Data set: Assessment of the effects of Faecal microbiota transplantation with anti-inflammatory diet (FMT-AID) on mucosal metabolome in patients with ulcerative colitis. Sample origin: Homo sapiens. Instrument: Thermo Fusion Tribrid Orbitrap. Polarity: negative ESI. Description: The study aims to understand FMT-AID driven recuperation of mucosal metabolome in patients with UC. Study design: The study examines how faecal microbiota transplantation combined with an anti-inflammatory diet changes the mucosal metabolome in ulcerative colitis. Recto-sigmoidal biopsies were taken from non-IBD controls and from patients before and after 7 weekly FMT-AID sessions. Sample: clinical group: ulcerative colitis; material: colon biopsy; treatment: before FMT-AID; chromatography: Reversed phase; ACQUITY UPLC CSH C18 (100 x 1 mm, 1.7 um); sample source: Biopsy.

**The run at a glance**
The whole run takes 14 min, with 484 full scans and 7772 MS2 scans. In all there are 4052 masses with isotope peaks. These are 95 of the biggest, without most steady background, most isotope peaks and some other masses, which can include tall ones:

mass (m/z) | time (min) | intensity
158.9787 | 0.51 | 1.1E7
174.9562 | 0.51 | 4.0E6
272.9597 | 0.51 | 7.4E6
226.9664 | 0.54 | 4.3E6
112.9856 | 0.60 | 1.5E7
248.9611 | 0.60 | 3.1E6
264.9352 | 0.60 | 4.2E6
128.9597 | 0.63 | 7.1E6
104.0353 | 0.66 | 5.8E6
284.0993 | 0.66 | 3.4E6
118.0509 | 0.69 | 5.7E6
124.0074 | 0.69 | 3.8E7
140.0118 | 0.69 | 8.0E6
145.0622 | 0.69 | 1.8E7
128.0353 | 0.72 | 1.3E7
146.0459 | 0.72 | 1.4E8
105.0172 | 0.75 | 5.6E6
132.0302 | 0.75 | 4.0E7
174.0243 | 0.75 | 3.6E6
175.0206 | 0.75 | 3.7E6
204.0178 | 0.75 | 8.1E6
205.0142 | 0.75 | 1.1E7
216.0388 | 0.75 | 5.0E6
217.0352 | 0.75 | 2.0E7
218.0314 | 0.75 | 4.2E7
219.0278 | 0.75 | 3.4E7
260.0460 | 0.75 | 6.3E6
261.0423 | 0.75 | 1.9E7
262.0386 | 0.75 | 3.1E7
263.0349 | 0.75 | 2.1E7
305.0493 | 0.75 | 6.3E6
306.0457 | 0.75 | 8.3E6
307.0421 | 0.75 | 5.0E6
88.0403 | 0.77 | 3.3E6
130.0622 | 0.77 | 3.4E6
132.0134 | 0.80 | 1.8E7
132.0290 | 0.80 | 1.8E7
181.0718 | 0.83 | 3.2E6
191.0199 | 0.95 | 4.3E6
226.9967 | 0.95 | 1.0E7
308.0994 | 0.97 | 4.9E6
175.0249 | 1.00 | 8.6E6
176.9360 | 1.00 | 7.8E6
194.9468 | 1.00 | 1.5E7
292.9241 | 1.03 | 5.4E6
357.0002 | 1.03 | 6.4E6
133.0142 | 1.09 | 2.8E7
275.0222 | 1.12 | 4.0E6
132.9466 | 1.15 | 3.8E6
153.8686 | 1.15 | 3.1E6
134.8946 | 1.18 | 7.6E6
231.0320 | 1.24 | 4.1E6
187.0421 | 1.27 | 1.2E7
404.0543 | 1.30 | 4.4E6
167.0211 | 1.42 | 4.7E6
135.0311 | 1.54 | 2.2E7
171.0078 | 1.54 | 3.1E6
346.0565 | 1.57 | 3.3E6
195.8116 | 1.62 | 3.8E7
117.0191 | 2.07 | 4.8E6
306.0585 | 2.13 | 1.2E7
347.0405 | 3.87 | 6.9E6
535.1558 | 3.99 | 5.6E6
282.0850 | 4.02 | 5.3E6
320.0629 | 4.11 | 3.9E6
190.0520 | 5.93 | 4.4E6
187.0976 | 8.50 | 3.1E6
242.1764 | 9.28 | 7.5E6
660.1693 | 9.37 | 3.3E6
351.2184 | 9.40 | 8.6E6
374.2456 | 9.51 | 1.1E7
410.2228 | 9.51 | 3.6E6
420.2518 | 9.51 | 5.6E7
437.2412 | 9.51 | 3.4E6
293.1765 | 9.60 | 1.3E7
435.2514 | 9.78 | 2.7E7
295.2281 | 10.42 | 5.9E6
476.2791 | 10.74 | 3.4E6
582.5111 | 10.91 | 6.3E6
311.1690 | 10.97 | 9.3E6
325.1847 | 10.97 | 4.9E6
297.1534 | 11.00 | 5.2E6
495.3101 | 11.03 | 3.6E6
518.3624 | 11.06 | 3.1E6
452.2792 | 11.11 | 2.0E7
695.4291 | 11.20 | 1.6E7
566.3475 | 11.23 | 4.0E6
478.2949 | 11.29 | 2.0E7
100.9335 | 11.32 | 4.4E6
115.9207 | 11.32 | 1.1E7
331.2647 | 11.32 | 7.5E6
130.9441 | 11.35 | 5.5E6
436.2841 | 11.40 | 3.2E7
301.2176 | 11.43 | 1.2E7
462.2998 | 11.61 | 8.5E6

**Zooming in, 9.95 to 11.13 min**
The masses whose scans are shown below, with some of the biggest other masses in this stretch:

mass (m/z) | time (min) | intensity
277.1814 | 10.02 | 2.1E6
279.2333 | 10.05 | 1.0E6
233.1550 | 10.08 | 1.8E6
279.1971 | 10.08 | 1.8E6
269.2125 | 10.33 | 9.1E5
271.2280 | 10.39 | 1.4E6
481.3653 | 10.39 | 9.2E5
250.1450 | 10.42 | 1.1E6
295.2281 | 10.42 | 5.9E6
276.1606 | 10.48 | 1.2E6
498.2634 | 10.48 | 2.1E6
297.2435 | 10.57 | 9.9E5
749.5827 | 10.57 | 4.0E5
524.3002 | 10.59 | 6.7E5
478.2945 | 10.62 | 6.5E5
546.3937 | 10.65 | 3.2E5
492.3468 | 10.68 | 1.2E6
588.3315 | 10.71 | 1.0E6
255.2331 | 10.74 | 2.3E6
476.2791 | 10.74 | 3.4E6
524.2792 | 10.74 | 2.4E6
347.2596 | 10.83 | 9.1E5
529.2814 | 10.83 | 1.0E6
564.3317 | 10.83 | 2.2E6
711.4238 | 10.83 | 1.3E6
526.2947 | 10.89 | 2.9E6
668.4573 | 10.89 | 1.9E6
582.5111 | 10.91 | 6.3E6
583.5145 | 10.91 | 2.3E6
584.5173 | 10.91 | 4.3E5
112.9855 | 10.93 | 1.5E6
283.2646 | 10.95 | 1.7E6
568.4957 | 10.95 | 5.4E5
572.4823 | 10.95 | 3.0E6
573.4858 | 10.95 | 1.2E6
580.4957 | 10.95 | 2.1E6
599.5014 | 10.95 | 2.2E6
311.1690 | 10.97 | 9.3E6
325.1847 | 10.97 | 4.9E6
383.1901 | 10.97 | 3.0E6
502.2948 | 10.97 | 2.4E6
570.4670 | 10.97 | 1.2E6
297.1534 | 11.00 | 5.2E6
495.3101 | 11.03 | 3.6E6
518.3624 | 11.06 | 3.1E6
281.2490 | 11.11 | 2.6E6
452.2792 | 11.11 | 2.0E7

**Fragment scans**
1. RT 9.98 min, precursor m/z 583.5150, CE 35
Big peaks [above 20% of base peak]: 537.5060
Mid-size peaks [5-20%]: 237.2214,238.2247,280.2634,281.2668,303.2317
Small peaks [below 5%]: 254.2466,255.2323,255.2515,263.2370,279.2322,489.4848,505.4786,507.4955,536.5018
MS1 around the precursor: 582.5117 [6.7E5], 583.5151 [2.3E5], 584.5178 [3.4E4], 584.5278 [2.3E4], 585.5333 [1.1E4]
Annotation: The ion is C35H68NO5-. What was isolated is the M+1 isotope of that ion.

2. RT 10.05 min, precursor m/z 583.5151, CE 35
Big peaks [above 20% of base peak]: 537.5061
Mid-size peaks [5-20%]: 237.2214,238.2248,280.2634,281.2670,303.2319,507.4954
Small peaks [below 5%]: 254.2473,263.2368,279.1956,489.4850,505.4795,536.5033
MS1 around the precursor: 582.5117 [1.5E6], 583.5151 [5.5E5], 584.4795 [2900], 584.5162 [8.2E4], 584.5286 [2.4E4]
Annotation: The ion is C35H68NO5-. What was isolated is the M+1 isotope of that ion.

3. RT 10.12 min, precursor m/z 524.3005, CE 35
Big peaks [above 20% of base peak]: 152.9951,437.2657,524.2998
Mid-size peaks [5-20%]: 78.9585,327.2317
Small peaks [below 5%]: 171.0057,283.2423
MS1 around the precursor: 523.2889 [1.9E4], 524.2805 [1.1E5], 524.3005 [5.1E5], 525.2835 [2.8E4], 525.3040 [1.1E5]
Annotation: [M-H]- of LPS 18:0, C24H48NO9P; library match, given at the level the spectrum supports. Branching and the place of the chain on the backbone are not determined.
Annotated peaks:
78.9585: O3P-
152.9951: C3H6O5P-
171.0057: C3H8O6P-
437.2657: C21H42O7P- (loss of C3H5NO2)
524.2998: C24H47NO9P- precursor

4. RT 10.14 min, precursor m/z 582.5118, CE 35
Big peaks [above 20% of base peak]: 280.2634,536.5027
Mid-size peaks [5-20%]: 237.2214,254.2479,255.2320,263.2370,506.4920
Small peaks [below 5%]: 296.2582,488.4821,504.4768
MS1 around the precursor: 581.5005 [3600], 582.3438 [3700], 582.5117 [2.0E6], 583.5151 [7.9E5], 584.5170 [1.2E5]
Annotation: The ion is C35H68NO5-. (p = 1.00). Class: Sphingolipids.
Annotated peaks:
237.2214: C16H29O-
254.2479: C16H32NO-
255.2320: C16H31O2-
263.2370: C18H31O-
280.2634: C18H34NO-
296.2582: C18H34NO2-
506.4920: C33H64NO2- (loss of C2H4O3)
536.5027: C34H66NO3- (loss of CH2O2)

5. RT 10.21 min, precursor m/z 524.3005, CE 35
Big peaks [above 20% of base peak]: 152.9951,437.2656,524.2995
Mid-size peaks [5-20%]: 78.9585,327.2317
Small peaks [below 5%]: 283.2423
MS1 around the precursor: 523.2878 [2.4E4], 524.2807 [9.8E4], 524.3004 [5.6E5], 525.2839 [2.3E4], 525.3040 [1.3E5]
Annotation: C24H48NO9P, seen as [M-H]-: LPS 18:0. Class: lysophosphatidylserine.
Annotated peaks:
78.9585: O3P-
152.9951: C3H6O5P-
437.2656: C21H42O7P- (loss of C3H5NO2)
524.2995: C24H47NO9P- precursor

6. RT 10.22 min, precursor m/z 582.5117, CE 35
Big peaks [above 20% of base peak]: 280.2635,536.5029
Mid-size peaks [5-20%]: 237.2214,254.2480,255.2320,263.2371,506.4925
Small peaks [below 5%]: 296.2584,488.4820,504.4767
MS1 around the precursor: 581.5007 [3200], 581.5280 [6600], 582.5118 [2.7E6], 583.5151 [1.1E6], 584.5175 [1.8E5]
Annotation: The ion is C35H68NO5-. (p = 1.00). Class: Sphingolipids.
Annotated peaks:
237.2214: C16H29O-
254.2480: C16H32NO-
255.2320: C16H31O2-
263.2371: C18H31O-
280.2635: C18H34NO-
296.2584: C18H34NO2-
506.4925: C33H64NO2- (loss of C2H4O3)
536.5029: C34H66NO3- (loss of CH2O2)

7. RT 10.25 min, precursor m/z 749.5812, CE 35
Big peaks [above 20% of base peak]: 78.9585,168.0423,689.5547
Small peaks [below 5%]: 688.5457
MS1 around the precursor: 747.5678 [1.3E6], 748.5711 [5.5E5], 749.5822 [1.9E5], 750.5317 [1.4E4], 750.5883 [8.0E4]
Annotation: Level 3: SM 34:0;O2 | C39H81N2O6P | [M+HCOO]-.
Annotated peaks:
78.9585: O3P-
168.0423: C4H11NO4P-
689.5547: C38H78N2O6P- (loss of C2H4O2)

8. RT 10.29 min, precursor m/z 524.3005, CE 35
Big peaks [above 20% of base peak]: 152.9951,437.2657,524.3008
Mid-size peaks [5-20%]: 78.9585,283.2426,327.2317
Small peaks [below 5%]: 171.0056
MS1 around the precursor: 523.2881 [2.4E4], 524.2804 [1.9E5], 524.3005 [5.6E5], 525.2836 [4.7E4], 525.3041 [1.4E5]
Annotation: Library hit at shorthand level: LPS 18:0 | C24H48NO9P | [M-H]-. (lysophosphatidylserine).
Annotated peaks:
78.9585: O3P-
152.9951: C3H6O5P-
171.0056: C3H8O6P-
437.2657: C21H42O7P- (loss of C3H5NO2)
524.3008: C24H47NO9P- precursor

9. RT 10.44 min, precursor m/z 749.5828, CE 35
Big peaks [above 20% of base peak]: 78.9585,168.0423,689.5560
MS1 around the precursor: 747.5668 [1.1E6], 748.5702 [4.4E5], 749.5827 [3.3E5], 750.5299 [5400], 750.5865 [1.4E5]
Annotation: [M+HCOO]- of SM 34:0;O2, C39H81N2O6P (rule-based lipid annotation).
Annotated peaks:
78.9585: O3P-
168.0423: C4H11NO4P-
689.5560: C38H78N2O6P- (loss of C2H4O2)

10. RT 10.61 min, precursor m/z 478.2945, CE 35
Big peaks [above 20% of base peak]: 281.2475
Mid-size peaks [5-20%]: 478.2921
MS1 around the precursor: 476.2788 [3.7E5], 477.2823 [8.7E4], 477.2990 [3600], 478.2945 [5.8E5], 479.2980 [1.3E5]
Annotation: Level 3: LPE 18:1 | C23H46NO7P | [M-H]-.
Annotated peaks:
281.2475: C18H33O2-
478.2921: C23H45NO7P- precursor

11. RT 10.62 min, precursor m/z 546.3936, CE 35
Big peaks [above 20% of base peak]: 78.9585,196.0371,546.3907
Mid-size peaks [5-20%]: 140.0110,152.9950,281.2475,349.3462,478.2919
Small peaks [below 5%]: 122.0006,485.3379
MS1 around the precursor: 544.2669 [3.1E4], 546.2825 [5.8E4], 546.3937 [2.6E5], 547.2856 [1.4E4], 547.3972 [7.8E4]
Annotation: The ion is C29H57NO6P-. (p = 0.99). Class: Glycerophospholipids.
Annotated peaks:
78.9585: O3P-
122.0006: C2H5NO3P-
140.0110: C2H7NO4P-
152.9950: C3H6O5P-
196.0371: C5H11NO5P-
281.2475: C18H33O2-
349.3462: C24H45O-
485.3379: C27H50O5P- (loss of C2H7NO)
546.3907: C29H57NO6P- precursor

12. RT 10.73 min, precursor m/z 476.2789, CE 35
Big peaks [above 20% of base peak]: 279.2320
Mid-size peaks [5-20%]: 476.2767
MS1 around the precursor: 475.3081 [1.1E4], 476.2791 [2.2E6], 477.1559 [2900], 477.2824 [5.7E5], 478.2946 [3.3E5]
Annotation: Likely formula C23H44NO7P ([M-H]-, ion C23H43NO7P-). (p = 1.00). Class: Glycerophospholipids.
Annotated peaks:
279.2320: C18H31O2-
476.2767: C23H43NO7P- precursor

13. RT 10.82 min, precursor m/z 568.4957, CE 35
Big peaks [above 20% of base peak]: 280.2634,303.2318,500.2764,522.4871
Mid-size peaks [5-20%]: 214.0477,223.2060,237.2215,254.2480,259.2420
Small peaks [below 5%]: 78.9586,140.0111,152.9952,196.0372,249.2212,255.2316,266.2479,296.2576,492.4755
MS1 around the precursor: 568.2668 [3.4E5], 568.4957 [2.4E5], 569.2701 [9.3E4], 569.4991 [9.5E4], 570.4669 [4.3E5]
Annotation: Likely formula C33H65NO3 ([M+HCOO]-, ion C34H66NO5-). (p = 0.99). Class: Sphingolipids.
Annotated peaks:
223.2060: C15H27O-
237.2215: C16H29O-
249.2212: C17H29O-
254.2480: C16H32NO-
259.2420: C19H31-
266.2479: C17H32NO-
280.2634: C18H34NO-
303.2318: C20H31O2-
522.4871: C33H64NO3- (loss of CH2O2)

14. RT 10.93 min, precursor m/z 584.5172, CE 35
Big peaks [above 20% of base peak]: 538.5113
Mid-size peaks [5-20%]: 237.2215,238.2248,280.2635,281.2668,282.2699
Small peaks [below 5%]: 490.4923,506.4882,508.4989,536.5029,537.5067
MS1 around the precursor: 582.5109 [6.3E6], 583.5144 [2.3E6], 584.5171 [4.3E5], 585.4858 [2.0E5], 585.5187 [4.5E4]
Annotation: Best ion formula, uncertain: C35H68NO5-. What was isolated is the M+2 isotope of that ion.

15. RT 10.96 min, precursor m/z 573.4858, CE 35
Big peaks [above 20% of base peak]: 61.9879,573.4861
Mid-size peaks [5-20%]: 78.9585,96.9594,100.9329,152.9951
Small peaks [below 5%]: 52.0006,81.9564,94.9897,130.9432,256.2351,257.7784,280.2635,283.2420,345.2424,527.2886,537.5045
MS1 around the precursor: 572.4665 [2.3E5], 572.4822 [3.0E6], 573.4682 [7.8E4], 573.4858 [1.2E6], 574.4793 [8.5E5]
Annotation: Formula candidates: C32H65N2O6- 0.28.

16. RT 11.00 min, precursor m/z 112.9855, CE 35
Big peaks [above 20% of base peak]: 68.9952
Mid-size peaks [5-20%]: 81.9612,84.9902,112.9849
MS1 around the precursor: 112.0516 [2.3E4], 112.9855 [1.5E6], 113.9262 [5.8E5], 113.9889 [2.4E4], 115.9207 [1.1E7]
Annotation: [M-H]- of C2HF3O2; best candidate, uncertain: Trifluoroacetic acid, O=C(O)C(F)(F)F. (p = 0.60). Class: Carboxylic acids and derivatives.
Annotated peaks:
68.9952: CF3- (loss of CO2)
84.9902: CF3O- (loss of CO)
112.9849: C2F3O2- precursor
Structure candidates for C2HF3O2 [M-H]-, most likely first:
Trifluoroacetic acid, O=C(O)C(F)(F)F (0.60)
2,2-difluoro-2-hydroxyacetyl fluoride, O=C(F)C(O)(F)F (0.12)
not listed (0.28)

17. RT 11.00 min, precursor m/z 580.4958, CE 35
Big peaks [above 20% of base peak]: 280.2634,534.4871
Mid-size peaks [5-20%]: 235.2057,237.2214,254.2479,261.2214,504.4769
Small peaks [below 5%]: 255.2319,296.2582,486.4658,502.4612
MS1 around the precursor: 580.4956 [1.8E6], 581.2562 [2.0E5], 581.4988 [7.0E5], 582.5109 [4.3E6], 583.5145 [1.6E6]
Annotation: Probably Cer 34:2;O2, C34H65NO3, as [M+HCOO]-. (p = 0.81).
Annotated peaks:
235.2057: C16H27O-
237.2214: C16H29O-
254.2479: C16H32NO-
255.2319: C16H31O2-
261.2214: C18H29O-
280.2634: C18H34NO-
296.2582: C18H34NO2-
504.4769: C33H62NO2- (loss of C2H4O3)
534.4871: C34H64NO3- (loss of CH2O2)

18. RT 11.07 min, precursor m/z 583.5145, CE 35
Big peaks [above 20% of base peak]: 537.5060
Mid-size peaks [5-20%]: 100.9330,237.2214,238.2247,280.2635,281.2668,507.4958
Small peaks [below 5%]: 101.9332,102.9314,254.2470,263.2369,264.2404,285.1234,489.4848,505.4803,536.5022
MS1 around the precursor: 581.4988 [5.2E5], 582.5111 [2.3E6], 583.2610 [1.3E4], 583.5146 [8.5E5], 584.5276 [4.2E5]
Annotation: The ion is C35H68NO5-. What was isolated is the M+1 isotope of that ion.

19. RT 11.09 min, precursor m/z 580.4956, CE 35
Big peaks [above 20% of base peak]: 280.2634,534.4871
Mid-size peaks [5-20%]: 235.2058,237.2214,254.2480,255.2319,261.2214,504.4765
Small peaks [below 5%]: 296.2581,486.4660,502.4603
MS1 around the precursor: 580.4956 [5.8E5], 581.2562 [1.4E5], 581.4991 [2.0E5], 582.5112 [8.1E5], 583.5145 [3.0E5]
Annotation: Probably Cer 34:2;O2, C34H65NO3, as [M+HCOO]-. (p = 0.81).
Annotated peaks:
235.2058: C16H27O-
237.2214: C16H29O-
254.2480: C16H32NO-
255.2319: C16H31O2-
261.2214: C18H29O-
280.2634: C18H34NO-
296.2581: C18H34NO2-
504.4765: C33H62NO2- (loss of C2H4O3)
534.4871: C34H64NO3- (loss of CH2O2)

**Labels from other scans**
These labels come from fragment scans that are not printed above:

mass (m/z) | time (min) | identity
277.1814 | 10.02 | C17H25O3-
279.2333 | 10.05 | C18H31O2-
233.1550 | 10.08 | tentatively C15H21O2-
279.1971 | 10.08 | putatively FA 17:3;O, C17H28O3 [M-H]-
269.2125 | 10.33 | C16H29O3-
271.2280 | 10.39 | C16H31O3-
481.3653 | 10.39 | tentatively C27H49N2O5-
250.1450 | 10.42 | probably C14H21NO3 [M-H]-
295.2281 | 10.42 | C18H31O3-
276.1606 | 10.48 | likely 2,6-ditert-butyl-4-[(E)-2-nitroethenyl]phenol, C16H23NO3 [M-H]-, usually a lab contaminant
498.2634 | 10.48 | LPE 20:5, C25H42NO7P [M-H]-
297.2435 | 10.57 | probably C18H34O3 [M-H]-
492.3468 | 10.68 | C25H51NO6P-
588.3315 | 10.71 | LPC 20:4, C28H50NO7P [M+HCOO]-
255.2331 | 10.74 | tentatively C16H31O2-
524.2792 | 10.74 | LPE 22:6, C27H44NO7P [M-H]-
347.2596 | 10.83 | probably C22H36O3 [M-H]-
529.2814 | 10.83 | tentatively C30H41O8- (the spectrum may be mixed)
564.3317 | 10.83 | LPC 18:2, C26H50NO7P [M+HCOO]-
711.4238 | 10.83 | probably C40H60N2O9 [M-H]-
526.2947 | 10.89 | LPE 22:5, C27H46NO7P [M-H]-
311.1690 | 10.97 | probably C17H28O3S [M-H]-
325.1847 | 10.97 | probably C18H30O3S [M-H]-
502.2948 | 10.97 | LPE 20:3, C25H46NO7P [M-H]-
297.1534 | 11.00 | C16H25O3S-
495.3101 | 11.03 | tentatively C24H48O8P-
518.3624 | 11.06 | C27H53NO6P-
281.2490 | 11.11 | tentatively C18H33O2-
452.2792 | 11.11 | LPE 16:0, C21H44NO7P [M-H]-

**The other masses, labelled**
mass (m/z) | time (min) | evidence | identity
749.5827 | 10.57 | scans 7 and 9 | SM 34:0;O2, C39H81N2O6P [M+HCOO]-
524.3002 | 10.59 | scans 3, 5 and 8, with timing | putatively LPS 18:0, C24H48NO9P [M-H]-, though it may just be [M+HCOO]- of the molecule that gives 478.2945 (LPE 18:1)
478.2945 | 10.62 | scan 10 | LPE 18:1, C23H46NO7P [M-H]-
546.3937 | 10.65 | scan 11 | C29H57NO6P-
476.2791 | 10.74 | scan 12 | probably C23H44NO7P [M-H]-
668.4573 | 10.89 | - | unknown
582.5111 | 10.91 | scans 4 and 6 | C35H68NO5-, which with 572.4823 and 599.5014 fits [M+HCOO]- of C34H67NO3
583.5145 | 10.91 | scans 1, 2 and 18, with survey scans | probably an isotope peak of 582.5111
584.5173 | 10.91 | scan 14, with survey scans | probably an isotope peak of 582.5111
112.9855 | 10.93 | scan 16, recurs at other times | tentatively Trifluoroacetic acid, C2HF3O2 [M-H]-, usually a lab contaminant (perhaps background, or a peak's tail)
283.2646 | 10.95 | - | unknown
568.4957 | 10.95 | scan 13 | probably C33H65NO3 [M+HCOO]-
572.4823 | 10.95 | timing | probably [M+Cl]- of the molecule that gives 582.5111 (C34H67NO3)
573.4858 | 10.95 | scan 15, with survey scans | probably an isotope peak of 572.4823
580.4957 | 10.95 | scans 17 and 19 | likely Cer 34:2;O2, C34H65NO3 [M+HCOO]-
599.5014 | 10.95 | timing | probably [M+NO3]- of the molecule that gives 582.5111 (C34H67NO3)
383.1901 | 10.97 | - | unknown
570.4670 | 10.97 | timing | probably [M+Cl]- of the molecule that gives 580.4957 (likely Cer 34:2;O2)

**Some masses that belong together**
- At 10.91 min, 3 masses probably come from one molecule, C34H67NO3: 582.5111 [M+HCOO]-, 572.4823 [M+Cl]- and 599.5014 [M+NO3]-.
- At 10.95 min, 2 masses probably come from one molecule, likely Cer 34:2;O2 (C34H65NO3): 580.4957 [M+HCOO]- and 570.4670 [M+Cl]-.